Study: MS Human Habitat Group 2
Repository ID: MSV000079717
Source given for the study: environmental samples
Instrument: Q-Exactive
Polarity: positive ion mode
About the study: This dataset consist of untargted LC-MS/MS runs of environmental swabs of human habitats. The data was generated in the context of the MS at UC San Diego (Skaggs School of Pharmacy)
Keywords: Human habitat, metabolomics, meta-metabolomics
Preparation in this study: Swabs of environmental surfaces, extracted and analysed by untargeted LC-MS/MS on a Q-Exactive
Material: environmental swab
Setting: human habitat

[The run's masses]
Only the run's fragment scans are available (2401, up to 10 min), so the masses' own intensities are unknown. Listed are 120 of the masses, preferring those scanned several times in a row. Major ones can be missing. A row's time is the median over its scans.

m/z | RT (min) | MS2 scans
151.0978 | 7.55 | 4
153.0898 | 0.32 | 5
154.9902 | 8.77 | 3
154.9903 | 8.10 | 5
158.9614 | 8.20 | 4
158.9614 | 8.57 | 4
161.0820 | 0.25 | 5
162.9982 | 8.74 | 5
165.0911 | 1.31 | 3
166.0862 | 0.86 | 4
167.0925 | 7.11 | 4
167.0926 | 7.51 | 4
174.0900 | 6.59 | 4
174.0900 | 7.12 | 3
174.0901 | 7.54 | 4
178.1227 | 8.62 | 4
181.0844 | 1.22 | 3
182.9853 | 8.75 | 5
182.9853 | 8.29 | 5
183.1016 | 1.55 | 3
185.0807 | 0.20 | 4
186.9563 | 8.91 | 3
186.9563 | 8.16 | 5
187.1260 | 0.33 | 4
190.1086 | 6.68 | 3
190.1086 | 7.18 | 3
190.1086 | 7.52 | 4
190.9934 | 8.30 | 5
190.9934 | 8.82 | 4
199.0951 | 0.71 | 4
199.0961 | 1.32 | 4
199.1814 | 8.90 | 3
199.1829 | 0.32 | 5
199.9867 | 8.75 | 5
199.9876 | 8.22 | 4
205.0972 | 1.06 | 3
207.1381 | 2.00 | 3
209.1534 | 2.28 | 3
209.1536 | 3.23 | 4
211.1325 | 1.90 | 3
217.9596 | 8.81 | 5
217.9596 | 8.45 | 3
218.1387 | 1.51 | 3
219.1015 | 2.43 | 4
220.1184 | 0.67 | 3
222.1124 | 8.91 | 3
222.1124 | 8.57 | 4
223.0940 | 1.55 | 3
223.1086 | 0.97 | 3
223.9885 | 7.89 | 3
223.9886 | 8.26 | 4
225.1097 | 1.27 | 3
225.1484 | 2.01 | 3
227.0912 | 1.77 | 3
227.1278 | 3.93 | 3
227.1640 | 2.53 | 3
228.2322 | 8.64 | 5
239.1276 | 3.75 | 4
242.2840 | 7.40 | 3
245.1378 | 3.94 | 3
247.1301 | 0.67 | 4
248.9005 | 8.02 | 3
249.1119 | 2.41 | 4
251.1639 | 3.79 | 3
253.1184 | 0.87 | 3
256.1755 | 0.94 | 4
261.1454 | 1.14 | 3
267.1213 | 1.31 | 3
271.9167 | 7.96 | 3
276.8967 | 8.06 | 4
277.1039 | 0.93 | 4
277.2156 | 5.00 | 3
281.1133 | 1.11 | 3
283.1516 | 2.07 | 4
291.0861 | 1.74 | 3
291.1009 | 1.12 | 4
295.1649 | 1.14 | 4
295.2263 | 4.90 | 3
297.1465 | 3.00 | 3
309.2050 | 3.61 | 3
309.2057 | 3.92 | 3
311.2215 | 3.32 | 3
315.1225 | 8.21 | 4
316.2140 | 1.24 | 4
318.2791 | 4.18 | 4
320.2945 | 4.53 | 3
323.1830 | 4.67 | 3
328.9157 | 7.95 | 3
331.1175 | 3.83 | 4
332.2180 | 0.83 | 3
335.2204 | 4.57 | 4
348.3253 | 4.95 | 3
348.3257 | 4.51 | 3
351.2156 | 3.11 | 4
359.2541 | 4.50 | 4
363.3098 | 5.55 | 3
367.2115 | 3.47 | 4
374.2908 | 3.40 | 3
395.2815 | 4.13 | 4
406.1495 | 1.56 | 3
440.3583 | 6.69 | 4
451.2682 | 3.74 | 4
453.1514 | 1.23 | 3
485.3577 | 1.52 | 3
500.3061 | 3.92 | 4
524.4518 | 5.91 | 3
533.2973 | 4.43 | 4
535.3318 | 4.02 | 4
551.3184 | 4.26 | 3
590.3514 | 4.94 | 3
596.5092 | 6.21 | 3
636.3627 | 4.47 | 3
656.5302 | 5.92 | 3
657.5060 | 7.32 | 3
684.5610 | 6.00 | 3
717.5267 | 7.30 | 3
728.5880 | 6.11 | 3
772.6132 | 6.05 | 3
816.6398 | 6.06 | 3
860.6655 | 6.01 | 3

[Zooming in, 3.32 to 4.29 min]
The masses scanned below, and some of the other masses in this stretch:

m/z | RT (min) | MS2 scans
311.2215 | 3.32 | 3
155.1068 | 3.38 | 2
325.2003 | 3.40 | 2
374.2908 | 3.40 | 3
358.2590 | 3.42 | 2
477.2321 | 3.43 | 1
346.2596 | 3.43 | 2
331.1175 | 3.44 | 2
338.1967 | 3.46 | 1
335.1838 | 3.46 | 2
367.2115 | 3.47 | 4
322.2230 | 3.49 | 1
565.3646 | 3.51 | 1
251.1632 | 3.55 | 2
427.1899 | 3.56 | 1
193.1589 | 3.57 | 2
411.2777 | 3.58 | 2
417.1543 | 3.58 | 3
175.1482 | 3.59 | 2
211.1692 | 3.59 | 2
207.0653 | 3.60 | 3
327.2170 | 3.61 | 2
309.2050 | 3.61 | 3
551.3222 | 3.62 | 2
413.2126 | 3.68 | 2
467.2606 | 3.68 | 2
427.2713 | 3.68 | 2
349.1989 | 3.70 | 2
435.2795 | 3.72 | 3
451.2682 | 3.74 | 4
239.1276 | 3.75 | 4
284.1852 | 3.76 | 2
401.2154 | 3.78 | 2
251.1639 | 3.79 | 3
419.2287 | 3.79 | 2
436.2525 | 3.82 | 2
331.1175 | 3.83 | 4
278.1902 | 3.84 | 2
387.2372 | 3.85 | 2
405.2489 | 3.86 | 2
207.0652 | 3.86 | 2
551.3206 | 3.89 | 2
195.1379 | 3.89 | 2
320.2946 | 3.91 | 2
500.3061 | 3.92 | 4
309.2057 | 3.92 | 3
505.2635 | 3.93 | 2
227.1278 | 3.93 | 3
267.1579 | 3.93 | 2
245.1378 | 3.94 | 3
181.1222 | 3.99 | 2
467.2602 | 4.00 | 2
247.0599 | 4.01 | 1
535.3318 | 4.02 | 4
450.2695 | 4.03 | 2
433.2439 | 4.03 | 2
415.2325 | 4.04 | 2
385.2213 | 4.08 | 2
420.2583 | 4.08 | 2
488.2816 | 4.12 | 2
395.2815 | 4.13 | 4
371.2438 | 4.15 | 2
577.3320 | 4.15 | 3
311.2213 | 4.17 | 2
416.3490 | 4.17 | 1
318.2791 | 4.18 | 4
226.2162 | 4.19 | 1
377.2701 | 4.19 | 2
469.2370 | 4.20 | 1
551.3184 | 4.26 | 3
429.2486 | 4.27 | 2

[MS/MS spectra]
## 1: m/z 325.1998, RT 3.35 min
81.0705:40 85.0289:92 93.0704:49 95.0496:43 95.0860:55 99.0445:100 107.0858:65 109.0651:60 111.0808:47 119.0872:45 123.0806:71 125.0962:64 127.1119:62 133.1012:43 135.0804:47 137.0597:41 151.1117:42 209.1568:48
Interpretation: Assigned ions: 127.1119 C8H15O+, 125.0962 C8H13O+, 123.0806 C8H11O+, 107.0858 C8H11+, 99.0445 C5H7O2+, 85.0289 C4H5O2+. Ion C18H29O5+, likely [M+H]+ of C18H28O5; structure open. Confidence 0.85.
Chance of each structure for C18H28O5 [M+H]+:
- Hymeglusin, CC(=CC(=O)O)C=C(C)CC(C)CCCCC1OC(=O)C1CO: 9%
- CC12CC3OCCCC3OC1CC1OC3CCCOC3CC1O2: 5%
- not listed: 86%

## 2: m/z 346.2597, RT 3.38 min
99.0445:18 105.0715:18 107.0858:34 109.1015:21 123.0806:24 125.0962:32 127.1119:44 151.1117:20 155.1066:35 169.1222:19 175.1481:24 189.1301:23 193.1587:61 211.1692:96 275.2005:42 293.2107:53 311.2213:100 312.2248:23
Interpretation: Peaks explained: 311.2213 C18H31O4+, 293.2107 C18H29O3+, 211.1692 C13H23O2+. Ion C18H36NO5+, likely [M+NH4]+ of C18H32O5; structure open. Confidence 0.91.

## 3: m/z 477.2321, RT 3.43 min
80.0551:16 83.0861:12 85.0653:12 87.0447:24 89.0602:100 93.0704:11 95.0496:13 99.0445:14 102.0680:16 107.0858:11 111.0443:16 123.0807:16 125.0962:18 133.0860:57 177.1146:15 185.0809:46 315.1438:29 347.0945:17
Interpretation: Formula candidates: C22H37O11+, score 0.81. Top candidate: [M+H]+ of C22H36O11. Assuming C22H37O11+: peaks explained: 133.0860 C6H13O3+, 89.0602 C4H9O2+.

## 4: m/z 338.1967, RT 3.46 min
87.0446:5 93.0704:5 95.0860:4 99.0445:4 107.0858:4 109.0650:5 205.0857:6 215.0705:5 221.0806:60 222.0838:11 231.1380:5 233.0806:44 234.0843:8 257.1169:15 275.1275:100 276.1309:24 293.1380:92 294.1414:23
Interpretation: Assigned product ions: 293.1380 C16H21O5+, 275.1275 C16H19O4+, 257.1169 C16H17O3+, 221.0806 C12H13O4+. Ion C18H28NO5+, likely [M+NH4]+ of C18H24O5; structure open. Confidence 0.85.

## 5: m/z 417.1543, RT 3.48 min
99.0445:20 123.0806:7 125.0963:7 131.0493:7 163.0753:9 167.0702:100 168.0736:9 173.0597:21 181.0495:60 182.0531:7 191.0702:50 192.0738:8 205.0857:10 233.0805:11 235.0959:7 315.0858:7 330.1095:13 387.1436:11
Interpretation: Assigned ions: 191.0702 C11H11O3+, 181.0495 C9H9O4+, 167.0702 C9H11O3+. The ion is C22H25O8+. Confidence 0.96.

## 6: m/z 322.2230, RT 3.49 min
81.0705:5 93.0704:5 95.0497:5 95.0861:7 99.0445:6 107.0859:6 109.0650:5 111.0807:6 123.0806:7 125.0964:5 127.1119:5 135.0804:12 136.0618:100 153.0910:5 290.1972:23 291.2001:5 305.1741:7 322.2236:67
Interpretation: Neutral losses: CH4O to 290.1972. By mass alone: 111.0807 C7H11O+, 109.0650 C7H9O+, 107.0859 C8H11+, 99.0445 C5H7O2+, 95.0861 C7H11+.

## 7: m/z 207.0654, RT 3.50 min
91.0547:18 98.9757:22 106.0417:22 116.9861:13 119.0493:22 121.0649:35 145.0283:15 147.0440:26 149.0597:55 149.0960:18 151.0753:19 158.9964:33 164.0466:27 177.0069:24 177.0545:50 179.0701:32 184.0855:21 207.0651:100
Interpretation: Fragment formulas: 177.0545 C10H9O3+, 149.0597 C9H9O2+. The ion is C11H11O4+. Confidence 0.92.

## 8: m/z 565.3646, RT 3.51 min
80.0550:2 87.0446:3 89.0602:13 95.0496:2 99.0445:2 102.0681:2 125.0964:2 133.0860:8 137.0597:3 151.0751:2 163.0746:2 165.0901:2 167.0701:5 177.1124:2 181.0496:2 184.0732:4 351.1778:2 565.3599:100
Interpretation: By mass alone: 133.0860 C6H13O3+, 99.0445 C5H7O2+, 95.0496 C6H7O+, 89.0602 C4H9O2+, 87.0446 C4H7O2+.

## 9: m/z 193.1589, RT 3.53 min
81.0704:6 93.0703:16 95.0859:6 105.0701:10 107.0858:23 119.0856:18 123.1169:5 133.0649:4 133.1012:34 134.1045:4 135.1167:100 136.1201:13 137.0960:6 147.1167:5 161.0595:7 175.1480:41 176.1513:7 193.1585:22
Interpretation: Peaks explained: 175.1480 C13H19+, 135.1167 C10H15+, 133.1012 C10H13+. Ion C13H21O+, likely [M+H]+ of C13H20O; structure open. Confidence 0.80.
Chance of each structure for C13H20O [M+H]+:
- Ionone, CC(=O)C=CC1C(C)=CCCC1(C)C: 10%
- 1-(3-methyl-6-prop-1-en-2-ylcyclohex-2-en-1-yl)propan-2-one, C=C(C)C1CCC(C)=CC1CC(C)=O: 5%
- pseudoionone, CC(=O)C=CC=C(C)CCC=C(C)C: 4%
- not listed: 81%

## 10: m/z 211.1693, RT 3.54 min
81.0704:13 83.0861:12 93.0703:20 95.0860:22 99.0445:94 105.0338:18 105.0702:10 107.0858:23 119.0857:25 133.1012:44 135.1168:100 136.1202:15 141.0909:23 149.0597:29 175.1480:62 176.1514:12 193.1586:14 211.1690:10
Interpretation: Peaks explained: 175.1480 C13H19+, 135.1168 C10H15+, 99.0445 C5H7O2+. Ion C13H23O2+, likely [M+H]+ of C13H22O2; structure open. Confidence 0.98.

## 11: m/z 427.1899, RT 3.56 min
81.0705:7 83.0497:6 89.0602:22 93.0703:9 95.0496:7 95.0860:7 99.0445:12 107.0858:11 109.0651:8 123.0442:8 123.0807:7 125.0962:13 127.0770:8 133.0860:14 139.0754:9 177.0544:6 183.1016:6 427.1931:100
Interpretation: Formula candidates: C16H31N2O11+, score 0.09. By mass alone: 133.0860 C6H13O3+, 125.0962 C8H13O+, 107.0858 C8H11+, 99.0445 C5H7O2+, 89.0602 C4H9O2+.

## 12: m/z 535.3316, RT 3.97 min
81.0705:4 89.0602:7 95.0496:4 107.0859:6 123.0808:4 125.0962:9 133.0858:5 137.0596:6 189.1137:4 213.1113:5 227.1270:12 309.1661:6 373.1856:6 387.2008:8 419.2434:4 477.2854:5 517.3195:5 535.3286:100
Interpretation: By mass alone: 125.0962 C8H13O+, 107.0859 C8H11+, 95.0496 C6H7O+, 89.0602 C4H9O2+, 81.0705 C6H9+.

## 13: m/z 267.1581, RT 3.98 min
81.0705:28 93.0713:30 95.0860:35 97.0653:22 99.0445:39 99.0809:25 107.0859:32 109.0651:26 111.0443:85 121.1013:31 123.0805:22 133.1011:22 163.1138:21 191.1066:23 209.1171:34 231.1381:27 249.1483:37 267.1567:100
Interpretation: Formula candidates: C15H23O4+, score 0.84. Assuming C15H23O4+: peaks explained: 249.1483 C15H21O3+, 111.0443 C6H7O2+, 99.0445 C5H7O2+. Neutral losses: H2O to 249.1483, 2 H2O to 231.1381, C6H10O4 to 121.1013.

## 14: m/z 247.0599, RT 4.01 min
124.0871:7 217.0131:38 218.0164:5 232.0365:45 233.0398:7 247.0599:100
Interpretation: Likely Isopimpinellin, COc1c2ccoc2c(OC)c2oc(=O)ccc12 (C13H10O5, [M+H]+). Confidence 0.73. Likely class: Coumarins and derivatives.
Chance of each structure for C13H10O5 [M+H]+:
- Isopimpinellin, COc1c2ccoc2c(OC)c2oc(=O)ccc12: 73%
- 3,4-dimethoxyfuro[3,2-g]chromen-7-one, COc1coc2cc3oc(=O)ccc3c(OC)c12: 3%
- 4,9-dimethoxyfuro[3,2-g]chromen-5-one, COc1c2occc2c(OC)c2c(=O)ccoc12: 3%
- not listed: 21%

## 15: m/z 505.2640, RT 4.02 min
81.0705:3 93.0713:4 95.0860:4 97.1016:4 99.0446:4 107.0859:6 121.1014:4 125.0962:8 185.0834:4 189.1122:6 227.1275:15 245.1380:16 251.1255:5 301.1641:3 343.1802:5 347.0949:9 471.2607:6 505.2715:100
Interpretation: By mass alone: 125.0962 C8H13O+, 121.1014 C9H13+, 107.0859 C8H11+, 99.0446 C5H7O2+, 95.0860 C7H11+.

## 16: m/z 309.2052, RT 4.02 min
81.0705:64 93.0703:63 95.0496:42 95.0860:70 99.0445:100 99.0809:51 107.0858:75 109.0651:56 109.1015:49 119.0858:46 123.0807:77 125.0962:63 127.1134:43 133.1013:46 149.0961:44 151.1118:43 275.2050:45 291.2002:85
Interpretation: By mass alone: 123.0807 C8H11O+, 107.0858 C8H11+, 99.0445 C5H7O2+, 95.0860 C7H11+, 81.0705 C6H9+.

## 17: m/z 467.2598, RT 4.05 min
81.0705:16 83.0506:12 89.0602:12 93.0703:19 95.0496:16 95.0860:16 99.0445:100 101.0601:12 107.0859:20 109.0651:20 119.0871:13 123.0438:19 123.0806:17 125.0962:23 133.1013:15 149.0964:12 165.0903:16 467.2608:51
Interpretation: Formula candidates: C20H39N2O10+, score 0.46. By mass alone: 125.0962 C8H13O+, 109.0651 C7H9O+, 107.0859 C8H11+, 99.0445 C5H7O2+, 93.0703 C7H9+.

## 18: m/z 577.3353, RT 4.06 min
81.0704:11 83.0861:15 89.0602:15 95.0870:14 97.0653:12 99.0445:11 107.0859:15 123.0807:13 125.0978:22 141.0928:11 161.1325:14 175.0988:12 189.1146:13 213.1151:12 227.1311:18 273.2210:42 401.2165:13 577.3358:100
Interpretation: By mass alone: 161.1325 C12H17+, 123.0807 C8H11O+, 107.0859 C8H11+, 89.0602 C4H9O2+, 83.0861 C6H11+.

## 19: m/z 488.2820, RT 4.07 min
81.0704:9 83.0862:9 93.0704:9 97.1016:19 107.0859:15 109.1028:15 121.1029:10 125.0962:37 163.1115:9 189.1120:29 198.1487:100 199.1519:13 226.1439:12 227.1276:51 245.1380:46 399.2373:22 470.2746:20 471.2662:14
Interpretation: Tentative composition C24H42NO9+. This ion alone may not settle the call. Confidence 0.71.

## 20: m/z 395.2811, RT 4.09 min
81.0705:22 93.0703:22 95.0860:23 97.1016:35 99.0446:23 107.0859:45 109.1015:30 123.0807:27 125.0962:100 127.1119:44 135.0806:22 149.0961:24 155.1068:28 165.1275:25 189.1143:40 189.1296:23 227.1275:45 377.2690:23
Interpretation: Tentative composition C23H39O5+. A better scan would help confirm this. Confidence 0.86.

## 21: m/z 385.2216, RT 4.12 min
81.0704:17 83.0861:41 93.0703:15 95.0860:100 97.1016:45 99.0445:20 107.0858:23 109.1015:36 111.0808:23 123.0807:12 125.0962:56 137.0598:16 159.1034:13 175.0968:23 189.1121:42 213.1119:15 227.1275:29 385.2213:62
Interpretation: Tentative composition C20H33O7+. This ion alone may not settle the call. Confidence 0.71.

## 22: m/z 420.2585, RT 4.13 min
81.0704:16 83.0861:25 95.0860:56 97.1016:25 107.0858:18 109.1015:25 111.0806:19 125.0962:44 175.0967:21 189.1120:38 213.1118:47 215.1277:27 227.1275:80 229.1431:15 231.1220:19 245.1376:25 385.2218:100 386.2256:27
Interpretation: Peaks explained: 385.2218 C20H33O7+, 227.1275 C12H19O4+, 213.1118 C11H17O4+, 189.1120 C9H17O4+, 125.0962 C8H13O+, 95.0860 C7H11+. Tentative composition C20H38NO8+.

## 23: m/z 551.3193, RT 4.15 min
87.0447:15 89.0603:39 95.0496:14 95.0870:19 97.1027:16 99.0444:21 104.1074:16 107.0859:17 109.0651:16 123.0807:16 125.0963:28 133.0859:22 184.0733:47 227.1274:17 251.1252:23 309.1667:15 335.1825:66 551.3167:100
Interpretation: By mass alone: 125.0963 C8H13O+, 107.0859 C8H11+, 104.1074 C5H14NO+, 99.0444 C5H7O2+, 89.0603 C4H9O2+.

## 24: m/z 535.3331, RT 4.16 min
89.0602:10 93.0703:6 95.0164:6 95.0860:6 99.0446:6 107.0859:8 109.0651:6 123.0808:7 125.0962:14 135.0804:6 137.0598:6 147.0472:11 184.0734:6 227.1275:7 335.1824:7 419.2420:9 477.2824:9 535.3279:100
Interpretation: By mass alone: 125.0962 C8H13O+, 123.0808 C8H11O+, 109.0651 C7H9O+, 107.0859 C8H11+, 89.0602 C4H9O2+.

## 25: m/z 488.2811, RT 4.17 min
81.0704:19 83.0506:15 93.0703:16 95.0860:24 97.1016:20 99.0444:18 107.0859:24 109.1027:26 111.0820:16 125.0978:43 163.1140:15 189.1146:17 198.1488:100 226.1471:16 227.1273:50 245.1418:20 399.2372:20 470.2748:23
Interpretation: By mass alone: 107.0859 C8H11+, 99.0444 C5H7O2+, 97.1016 C7H13+, 95.0860 C7H11+, 81.0704 C6H9+.

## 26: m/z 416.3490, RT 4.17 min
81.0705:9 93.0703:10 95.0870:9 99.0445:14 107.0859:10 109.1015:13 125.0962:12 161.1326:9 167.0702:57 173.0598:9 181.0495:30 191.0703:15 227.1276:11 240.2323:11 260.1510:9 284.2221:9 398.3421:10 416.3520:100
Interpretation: By mass alone: 125.0962 C8H13O+, 109.1015 C8H13+, 107.0859 C8H11+, 99.0445 C5H7O2+, 93.0703 C7H9+.

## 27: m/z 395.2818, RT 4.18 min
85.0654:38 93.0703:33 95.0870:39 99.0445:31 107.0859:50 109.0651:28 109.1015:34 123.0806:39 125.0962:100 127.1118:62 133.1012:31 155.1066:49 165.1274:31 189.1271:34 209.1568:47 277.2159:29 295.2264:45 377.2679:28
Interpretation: Formula candidates: C20H43O5S+, score 0.14. By mass alone: 127.1118 C8H15O+, 125.0962 C8H13O+, 123.0806 C8H11O+, 107.0859 C8H11+, 85.0654 C5H9O+.

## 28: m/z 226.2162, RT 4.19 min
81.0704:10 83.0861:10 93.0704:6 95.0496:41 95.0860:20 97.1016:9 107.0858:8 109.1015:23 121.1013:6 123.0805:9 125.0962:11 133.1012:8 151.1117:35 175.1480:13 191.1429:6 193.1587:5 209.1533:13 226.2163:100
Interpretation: Tentative composition C14H28NO+. Possibly formed in the source. Confidence 0.89.

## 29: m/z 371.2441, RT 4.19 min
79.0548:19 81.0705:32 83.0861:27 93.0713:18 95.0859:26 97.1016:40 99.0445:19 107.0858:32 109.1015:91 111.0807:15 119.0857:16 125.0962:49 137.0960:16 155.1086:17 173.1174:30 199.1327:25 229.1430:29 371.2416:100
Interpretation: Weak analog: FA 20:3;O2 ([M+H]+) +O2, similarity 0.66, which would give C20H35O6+. Formula candidates: C20H35O6+, score 0.65; C21H31N4O2+, score 0.26. Top candidate: [M+H]+ of C20H34O6. Assuming C20H35O6+: fragments: 125.0962 C8H13O+, 109.1015 C8H13+, 107.0858 C8H11+, 97.1016 C7H13+.

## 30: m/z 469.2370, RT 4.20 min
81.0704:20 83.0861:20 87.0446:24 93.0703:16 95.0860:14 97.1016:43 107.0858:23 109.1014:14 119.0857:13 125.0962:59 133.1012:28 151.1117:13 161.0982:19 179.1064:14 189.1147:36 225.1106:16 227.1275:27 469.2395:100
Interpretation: Fragments: 125.0962 C8H13O+, 97.1016 C7H13+. Tentative composition C22H38NaO9+. Confidence 0.65.

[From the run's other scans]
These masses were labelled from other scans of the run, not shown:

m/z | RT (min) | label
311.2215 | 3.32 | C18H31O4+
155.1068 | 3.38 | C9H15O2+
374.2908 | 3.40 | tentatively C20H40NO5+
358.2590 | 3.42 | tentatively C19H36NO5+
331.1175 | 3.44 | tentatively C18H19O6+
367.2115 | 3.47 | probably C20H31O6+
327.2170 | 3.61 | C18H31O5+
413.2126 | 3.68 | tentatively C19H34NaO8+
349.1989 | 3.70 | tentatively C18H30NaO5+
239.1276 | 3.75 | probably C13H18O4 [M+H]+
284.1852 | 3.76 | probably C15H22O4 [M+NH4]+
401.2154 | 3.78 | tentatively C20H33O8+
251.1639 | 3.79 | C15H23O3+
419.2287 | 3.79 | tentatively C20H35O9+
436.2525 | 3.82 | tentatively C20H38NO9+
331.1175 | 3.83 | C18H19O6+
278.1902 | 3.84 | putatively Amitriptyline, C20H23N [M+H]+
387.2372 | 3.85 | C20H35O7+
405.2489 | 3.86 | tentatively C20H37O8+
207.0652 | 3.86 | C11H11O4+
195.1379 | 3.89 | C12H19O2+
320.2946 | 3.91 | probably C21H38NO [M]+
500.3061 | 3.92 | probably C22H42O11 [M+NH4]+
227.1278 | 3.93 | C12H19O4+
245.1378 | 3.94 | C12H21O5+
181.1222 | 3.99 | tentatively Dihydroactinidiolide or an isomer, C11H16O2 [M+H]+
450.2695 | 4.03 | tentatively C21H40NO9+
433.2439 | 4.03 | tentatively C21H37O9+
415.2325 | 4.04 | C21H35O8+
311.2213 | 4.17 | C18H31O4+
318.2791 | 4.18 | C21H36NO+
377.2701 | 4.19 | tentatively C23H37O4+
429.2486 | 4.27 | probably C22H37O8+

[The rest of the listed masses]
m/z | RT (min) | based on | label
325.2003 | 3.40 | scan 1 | probably C18H28O5 [M+H]+
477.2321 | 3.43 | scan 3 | unlabelled
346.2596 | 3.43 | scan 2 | probably C18H32O5 [M+NH4]+
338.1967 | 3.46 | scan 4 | probably C18H24O5 [M+NH4]+
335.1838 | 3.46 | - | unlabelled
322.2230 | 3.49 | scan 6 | unlabelled
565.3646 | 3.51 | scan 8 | unlabelled
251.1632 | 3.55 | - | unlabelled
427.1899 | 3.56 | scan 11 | unlabelled
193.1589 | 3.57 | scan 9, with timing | probably [M+H-H2O]+ of the molecule that gives 211.1692 (C13H22O2)
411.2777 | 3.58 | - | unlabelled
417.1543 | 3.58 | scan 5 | C22H25O8+
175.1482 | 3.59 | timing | probably [M+H-2H2O]+ of the molecule that gives 211.1692 (C13H22O2)
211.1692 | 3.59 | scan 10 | probably C13H22O2 [M+H]+
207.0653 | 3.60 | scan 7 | C11H11O4+
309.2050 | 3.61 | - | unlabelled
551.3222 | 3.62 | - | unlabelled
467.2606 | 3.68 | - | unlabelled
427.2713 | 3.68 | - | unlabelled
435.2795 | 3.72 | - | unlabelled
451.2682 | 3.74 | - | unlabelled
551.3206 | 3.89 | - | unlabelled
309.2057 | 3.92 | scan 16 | unlabelled
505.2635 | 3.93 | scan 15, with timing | probably [M+Na]+ of the molecule that gives 500.3061 (C22H42O11)
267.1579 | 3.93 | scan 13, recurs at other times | unlabelled (perhaps background, or a peak's tail)
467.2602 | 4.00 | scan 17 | unlabelled
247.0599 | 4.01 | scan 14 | likely Isopimpinellin, C13H10O5 [M+H]+
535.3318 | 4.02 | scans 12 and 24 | unlabelled
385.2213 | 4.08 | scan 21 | tentatively C20H33O7+
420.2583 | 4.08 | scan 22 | tentatively C20H38NO8+
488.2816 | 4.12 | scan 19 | tentatively C24H42NO9+
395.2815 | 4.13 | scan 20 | tentatively C23H39O5+
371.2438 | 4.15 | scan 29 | unlabelled
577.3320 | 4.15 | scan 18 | unlabelled
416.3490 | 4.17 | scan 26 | unlabelled
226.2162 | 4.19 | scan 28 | tentatively C14H28NO+
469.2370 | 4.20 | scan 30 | tentatively C22H38NaO9+
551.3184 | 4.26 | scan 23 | unlabelled

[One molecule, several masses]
- At 3.59 min, 3 masses probably come from one molecule, C13H22O2: 211.1692 [M+H]+, 193.1589 [M+H-H2O]+ and 175.1482 [M+H-2H2O]+.
- At 3.92 min, 2 masses probably come from one molecule, C22H42O11: 500.3061 [M+NH4]+ and 505.2635 [M+Na]+.